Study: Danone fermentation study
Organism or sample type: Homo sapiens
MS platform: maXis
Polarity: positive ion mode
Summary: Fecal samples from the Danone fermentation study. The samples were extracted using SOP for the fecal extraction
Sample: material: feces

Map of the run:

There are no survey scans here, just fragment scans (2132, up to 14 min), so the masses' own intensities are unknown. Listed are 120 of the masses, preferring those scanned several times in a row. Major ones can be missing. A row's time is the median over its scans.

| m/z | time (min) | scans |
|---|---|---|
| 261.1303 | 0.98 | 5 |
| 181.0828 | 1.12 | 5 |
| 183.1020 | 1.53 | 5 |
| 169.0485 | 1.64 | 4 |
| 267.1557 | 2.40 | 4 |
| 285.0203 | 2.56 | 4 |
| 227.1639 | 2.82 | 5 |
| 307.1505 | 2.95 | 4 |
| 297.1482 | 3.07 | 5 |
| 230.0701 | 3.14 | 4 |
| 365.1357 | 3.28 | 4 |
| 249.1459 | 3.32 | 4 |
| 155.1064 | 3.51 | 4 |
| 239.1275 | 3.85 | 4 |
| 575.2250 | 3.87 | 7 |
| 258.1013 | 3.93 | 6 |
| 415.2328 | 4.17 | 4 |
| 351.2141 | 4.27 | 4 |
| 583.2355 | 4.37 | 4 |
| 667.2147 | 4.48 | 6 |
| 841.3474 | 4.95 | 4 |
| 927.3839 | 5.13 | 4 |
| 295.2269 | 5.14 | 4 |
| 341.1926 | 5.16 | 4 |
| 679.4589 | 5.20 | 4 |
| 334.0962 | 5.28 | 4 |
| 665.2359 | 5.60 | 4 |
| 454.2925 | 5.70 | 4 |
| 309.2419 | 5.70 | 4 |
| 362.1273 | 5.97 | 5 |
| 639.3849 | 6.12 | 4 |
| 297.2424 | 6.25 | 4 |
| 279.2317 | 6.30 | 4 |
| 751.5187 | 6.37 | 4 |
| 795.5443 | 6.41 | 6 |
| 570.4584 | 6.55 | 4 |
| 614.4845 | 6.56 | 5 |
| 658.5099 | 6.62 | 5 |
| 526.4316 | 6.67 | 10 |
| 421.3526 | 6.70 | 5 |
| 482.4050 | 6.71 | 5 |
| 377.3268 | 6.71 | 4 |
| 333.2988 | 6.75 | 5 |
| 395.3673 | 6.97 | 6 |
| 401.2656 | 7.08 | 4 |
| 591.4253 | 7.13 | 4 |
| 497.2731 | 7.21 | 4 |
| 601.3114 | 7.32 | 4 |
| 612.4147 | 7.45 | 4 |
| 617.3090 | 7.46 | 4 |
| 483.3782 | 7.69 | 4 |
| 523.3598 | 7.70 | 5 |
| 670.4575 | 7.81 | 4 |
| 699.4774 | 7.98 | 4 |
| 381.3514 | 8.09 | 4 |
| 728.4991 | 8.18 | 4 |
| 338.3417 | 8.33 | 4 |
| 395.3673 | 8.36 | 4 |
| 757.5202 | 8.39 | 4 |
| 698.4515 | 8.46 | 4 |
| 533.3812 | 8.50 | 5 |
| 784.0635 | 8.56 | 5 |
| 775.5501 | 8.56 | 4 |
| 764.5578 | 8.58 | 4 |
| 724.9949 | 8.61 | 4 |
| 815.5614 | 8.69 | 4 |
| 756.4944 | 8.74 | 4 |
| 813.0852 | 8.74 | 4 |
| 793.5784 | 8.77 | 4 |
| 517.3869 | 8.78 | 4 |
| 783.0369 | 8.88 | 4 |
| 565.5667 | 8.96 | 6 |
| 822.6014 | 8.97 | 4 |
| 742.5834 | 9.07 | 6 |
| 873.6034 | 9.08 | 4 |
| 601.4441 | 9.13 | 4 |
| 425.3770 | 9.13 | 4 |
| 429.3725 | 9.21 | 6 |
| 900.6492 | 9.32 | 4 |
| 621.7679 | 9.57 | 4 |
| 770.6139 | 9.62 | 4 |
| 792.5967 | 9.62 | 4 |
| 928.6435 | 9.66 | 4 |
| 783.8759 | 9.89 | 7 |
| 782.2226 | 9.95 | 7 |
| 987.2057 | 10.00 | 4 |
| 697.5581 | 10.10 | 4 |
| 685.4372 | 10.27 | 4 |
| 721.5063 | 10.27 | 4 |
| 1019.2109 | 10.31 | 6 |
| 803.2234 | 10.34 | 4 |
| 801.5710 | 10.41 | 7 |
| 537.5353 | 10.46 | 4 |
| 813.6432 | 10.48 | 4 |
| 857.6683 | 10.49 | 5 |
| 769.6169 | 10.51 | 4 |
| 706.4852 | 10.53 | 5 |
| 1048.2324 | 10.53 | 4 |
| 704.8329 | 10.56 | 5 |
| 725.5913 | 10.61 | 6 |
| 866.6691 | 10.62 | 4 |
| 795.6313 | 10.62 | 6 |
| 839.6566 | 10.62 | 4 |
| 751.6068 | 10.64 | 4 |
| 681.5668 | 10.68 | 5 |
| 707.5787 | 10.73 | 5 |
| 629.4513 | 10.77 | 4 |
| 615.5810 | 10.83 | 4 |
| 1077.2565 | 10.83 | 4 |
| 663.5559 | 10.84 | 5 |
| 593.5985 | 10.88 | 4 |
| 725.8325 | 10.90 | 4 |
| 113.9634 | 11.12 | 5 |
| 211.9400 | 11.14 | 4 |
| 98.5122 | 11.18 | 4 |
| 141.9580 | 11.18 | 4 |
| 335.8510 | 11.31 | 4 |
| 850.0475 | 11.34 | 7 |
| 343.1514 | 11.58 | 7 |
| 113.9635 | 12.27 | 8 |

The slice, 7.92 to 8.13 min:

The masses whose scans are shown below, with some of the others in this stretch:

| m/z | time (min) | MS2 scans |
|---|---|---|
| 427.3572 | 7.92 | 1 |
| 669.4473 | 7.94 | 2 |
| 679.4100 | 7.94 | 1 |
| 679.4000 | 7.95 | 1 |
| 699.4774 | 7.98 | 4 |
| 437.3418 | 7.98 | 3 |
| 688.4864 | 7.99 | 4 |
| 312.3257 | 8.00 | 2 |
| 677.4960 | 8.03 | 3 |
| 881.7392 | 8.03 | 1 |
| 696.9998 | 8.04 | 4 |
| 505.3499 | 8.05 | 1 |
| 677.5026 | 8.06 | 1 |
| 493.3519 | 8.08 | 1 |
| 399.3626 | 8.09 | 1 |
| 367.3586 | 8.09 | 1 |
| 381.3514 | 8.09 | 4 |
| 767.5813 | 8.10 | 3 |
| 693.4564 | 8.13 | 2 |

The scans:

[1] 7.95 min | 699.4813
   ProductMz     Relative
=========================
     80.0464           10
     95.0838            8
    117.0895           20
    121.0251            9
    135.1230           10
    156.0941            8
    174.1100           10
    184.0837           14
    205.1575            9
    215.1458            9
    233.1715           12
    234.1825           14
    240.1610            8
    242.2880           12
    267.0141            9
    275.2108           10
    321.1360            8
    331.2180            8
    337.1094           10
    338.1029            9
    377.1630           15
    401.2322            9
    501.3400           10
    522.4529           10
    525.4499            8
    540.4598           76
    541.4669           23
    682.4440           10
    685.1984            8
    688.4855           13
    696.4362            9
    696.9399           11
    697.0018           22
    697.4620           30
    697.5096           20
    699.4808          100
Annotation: Best ion formula, uncertain: C40H68NaO8+. Another ion of the same compound would help confirm this.

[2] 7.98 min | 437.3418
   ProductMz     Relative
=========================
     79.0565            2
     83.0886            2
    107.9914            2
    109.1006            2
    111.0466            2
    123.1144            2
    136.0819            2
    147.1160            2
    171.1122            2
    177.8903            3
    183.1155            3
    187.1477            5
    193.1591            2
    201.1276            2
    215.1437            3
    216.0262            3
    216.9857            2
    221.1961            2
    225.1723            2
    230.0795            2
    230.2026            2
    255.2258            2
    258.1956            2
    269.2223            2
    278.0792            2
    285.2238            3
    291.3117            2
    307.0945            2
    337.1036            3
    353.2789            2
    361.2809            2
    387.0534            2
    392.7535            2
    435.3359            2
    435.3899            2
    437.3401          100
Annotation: Best ion formula, uncertain: C30H45O2+.

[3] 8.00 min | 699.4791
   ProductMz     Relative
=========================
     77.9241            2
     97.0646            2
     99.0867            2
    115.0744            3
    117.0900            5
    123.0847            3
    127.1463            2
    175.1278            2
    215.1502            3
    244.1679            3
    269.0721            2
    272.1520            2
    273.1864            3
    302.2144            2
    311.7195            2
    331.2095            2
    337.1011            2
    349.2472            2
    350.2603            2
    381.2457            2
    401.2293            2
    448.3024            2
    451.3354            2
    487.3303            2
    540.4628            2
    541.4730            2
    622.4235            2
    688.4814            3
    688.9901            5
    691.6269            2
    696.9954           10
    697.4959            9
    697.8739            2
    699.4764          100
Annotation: Best ion formula, uncertain: C40H68NaO8+. Another ion of the same compound would help confirm this.

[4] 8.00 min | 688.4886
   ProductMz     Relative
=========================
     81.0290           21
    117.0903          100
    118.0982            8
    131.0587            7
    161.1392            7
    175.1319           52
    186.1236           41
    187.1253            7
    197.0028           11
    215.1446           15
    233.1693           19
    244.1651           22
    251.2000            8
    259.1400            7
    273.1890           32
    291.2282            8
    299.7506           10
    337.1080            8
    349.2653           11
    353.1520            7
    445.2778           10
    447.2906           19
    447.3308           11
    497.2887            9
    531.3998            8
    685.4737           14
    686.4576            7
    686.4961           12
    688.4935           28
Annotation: By mass alone: 161.1392 C6H17N4O+, 118.0982 C4H12N3O+.

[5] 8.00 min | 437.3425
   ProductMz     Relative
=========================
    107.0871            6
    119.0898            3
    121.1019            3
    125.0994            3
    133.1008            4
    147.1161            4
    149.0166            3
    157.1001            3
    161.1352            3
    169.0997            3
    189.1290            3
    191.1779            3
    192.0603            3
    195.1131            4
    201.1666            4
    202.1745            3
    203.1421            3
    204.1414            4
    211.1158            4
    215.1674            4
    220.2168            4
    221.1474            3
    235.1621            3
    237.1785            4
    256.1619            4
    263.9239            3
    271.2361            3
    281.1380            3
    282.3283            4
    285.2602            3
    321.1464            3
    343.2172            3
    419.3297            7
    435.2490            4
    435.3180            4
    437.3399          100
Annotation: Best ion formula, uncertain: C30H45O2+.

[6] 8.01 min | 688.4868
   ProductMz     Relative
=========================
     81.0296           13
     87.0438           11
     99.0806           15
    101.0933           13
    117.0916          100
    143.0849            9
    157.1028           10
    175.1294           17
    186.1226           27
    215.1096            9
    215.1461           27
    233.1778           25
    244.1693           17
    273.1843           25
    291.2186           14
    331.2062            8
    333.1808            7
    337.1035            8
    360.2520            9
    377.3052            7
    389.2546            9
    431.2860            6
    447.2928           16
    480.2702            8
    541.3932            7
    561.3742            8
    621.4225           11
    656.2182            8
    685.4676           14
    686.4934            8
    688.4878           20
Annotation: By mass alone: 143.0849 C11H11+, 117.0916 C6H13O2+, 99.0806 C6H11O+, 87.0438 C4H7O2+.

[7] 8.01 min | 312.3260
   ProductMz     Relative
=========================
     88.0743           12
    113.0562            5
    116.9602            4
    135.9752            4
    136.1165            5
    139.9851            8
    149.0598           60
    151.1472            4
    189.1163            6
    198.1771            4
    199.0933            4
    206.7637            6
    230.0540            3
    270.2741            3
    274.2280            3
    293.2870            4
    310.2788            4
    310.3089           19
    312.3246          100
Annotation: Ion formula C20H42NO+; adduct and structure open. This scan alone may not settle the call.

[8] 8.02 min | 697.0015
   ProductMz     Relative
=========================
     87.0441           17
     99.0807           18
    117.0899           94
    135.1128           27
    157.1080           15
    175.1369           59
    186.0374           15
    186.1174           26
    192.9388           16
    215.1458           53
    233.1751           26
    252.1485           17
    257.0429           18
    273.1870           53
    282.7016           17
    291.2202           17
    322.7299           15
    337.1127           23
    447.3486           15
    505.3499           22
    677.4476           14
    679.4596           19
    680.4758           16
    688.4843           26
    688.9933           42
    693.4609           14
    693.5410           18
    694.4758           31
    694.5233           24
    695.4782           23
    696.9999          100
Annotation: By mass alone: 157.1080 C6H13N4O+, 99.0807 C6H11O+, 87.0441 C4H7O2+.

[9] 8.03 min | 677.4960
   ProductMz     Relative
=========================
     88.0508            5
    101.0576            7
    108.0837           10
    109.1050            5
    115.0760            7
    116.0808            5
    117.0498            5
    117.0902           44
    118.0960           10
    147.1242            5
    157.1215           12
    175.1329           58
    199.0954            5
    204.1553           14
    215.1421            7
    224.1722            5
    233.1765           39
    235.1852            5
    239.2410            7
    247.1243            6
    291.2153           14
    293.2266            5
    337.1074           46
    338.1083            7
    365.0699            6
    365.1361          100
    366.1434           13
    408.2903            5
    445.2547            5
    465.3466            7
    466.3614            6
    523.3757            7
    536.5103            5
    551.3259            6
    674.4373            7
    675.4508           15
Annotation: Best ion formula, uncertain: C40H69O8+. This scan alone may not settle the call.

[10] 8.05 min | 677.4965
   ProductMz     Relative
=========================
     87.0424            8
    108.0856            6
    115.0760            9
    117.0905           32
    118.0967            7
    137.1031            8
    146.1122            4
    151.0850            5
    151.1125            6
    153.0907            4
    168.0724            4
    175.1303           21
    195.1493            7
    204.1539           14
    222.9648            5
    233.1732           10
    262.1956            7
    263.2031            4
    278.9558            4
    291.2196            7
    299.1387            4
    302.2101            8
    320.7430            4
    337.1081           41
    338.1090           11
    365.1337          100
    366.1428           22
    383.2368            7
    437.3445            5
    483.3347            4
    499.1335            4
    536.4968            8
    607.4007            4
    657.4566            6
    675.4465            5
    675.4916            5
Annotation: Best ion formula, uncertain: C40H69O8+. This scan alone may not settle the call.

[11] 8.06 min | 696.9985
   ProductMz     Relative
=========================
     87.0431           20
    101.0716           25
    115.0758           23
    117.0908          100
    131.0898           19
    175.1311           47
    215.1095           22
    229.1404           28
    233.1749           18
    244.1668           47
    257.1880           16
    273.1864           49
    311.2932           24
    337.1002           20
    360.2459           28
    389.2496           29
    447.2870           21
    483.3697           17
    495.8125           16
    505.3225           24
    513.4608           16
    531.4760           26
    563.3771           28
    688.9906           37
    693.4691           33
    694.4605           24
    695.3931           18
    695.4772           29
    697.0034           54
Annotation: By mass alone: 115.0758 C6H11O2+, 101.0716 C4H9N2O+, 87.0431 C4H7O2+.

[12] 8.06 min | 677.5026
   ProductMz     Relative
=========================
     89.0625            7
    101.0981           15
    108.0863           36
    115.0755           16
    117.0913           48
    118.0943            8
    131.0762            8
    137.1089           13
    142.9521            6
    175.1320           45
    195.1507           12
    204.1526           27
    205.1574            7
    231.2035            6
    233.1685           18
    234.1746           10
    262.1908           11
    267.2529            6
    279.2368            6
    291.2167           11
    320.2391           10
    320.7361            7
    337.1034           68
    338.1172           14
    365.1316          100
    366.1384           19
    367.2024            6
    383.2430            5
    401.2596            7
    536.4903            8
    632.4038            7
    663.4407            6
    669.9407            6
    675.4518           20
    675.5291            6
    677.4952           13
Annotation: Best ion formula, uncertain: C40H69O8+. This scan alone may not settle the call.

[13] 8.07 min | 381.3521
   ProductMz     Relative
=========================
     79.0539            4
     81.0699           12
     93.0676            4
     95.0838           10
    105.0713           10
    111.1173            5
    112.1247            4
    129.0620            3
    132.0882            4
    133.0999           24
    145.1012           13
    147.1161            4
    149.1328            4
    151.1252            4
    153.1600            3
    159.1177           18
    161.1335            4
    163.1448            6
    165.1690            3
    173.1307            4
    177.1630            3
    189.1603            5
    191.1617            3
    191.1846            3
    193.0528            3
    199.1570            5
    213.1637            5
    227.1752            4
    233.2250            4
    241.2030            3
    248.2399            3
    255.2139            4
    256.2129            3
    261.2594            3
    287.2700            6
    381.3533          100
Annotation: Best ion formula, uncertain: C28H45+.

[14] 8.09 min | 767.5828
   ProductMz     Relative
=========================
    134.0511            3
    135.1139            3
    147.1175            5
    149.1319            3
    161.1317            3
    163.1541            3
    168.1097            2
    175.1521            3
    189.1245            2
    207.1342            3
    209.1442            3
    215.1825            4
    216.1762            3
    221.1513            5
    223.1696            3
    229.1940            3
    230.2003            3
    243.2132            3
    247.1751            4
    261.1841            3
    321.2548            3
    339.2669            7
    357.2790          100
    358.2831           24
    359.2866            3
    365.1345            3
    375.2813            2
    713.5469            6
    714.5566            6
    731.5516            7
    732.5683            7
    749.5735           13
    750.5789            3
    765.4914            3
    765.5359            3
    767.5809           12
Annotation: Likely formula C48H78O7 ([M+H]+, ion C48H79O7+).
Chance of each structure for C48H78O7 [M+H]+: CC(CCC(=O)OC1CCC2(C)C(C1)CC(O)C1C2CCC2(C)C(C(C)CCC(=O)O)CCC12)C1CCC2C3C(O)CC4CC(O)CCC4(C)C3CCC12C (0.12) | CC(CCC(=O)OC1CCC2(C)C(CCC3C2CC(O)C2(C)C(C(C)CCC(=O)O)CCC32)C1)C1CCC2C3CCC4CC(O)CCC4(C)C3CC(O)C12C (0.08) | CC(CCC(=O)O)C1CCC2C3C(O)CC4CC(OC(=O)CCC(C)C5CCC6C7CCC8CC(O)CCC8(C)C7CC(O)C56C)CCC4(C)C3CCC12C (0.03) | CC(CCC(=O)OC1CCC2(C)C(C1)CC(O)C1C2CCC2(C)C(C(C)CCC(=O)O)CCC12)C1CCC2C3CC(O)C4CC(O)CCC4(C)C3CCC12C (0.03) | CC(CCC(=O)OC1CC2CC(O)CCC2(C)C2CCC3(C)C(C(C)CCC(=O)O)CCC3C12)C1CCC2C3C(O)CC4CC(O)CCC4(C)C3CCC12C (0.03) | not listed (0.71)
Annotated peaks: 767.5809 C48H79O7+ (precursor) | 749.5735 C48H77O6+ loss of H2O | 713.5469 C48H73O4+ loss of 3 H2O | 357.2790 C24H37O2+ | 339.2669 C24H35O+ | 147.1175 C11H15+

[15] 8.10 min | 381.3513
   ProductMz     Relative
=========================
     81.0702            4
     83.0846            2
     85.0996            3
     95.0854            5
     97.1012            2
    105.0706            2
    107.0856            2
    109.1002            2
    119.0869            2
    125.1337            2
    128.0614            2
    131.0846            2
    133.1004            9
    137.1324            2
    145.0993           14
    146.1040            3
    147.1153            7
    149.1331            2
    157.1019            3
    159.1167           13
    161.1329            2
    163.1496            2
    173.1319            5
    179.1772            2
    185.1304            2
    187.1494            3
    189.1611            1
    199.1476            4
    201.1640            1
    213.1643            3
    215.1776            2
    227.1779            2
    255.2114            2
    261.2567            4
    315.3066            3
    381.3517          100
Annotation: Likely formula C28H48O2 ([M+H-2H2O]+, ion C28H45+).
Chance of each structure for C28H48O2 [M+H-2H2O]+: CC(C)C(C)CCC(C)C1CCC2C3C(O)C=C4CC(O)CCC4(C)C3CCC12C (0.10) | not listed (0.90)
Annotated peaks: 381.3517 C28H45+ (precursor) | 261.2567 C19H33+ loss of C9H12 | 255.2114 C19H27+ loss of C9H18 | 227.1779 C17H23+ loss of C11H22 | 213.1643 C16H21+ loss of C12H24 | 201.1640 C15H21+ loss of C13H24 | 199.1476 C15H19+ loss of C13H26 | 173.1319 C13H17+ | 161.1329 C12H17+ | 159.1167 C12H15+ | 157.1019 C12H13+ | 149.1331 C11H17+ | 137.1324 C10H17+ | 133.1004 C10H13+ | 131.0846 C10H11+ | 128.0614 C10H8+• | 109.1002 C8H13+ | 107.0856 C8H11+ | 105.0706 C8H9+ | 97.1012 C7H13+ | 95.0854 C7H11+ | 83.0846 C6H11+ | 81.0702 C6H9+

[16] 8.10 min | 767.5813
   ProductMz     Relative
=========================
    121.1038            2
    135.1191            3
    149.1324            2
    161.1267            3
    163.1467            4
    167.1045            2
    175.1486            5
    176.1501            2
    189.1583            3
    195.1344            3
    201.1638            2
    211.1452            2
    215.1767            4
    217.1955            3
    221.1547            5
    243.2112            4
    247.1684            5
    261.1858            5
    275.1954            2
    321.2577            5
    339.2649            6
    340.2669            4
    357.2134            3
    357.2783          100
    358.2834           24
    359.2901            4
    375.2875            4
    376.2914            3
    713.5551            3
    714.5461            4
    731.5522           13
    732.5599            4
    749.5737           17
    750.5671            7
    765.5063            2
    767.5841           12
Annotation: Tentatively CC(CCC(=O)OC(=O)CCC(C)C1CCC2C3C(O)CC4CC(O)CCC4(C)C3CCC12C)C1CCC2C3C(O)CC4CC(O)CCC4(C)C3CCC12C or a related isomer (C48H78O7, [M+H]+). Class: Steroids and steroid derivatives. This scan alone may not settle the call.
Annotated peaks: 767.5841 C48H79O7+ (precursor) | 749.5737 C48H77O6+ loss of H2O | 357.2783 C24H37O2+ | 321.2577 C24H33+ | 261.1858 C17H25O2+ | 247.1684 C16H23O2+ | 175.1486 C13H19+

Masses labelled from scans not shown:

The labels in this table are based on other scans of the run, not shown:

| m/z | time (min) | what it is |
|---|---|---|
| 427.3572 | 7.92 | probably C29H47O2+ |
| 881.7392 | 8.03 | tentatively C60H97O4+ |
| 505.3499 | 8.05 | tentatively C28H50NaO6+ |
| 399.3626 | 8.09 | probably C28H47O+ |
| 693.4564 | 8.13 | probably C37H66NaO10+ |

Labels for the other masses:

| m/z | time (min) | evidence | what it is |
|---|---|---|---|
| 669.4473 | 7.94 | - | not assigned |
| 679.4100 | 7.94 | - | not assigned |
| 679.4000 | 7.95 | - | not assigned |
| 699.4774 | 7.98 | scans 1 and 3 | tentatively C40H68NaO8+ |
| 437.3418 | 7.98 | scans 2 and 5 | tentatively C30H45O2+ |
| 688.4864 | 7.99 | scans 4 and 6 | not assigned |
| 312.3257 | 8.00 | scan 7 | probably C20H42NO+ |
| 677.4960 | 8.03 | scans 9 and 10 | tentatively C40H69O8+ |
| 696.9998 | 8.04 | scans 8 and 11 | not assigned |
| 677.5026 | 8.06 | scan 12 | tentatively C40H69O8+ |
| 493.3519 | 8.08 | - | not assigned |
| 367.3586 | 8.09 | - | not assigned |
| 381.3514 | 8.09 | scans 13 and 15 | probably C28H48O2 [M+H-2H2O]+ |
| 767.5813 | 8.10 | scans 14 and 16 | tentatively CC(CCC(=O)OC(=O)CCC(C)C1CCC2C3C(O)CC4CC(O)CCC4(C)C3CCC12C)C1CCC2C3C(O)CC4CC(O)CCC4(C)C3CCC12C or an isomer, C48H78O7 [M+H]+ |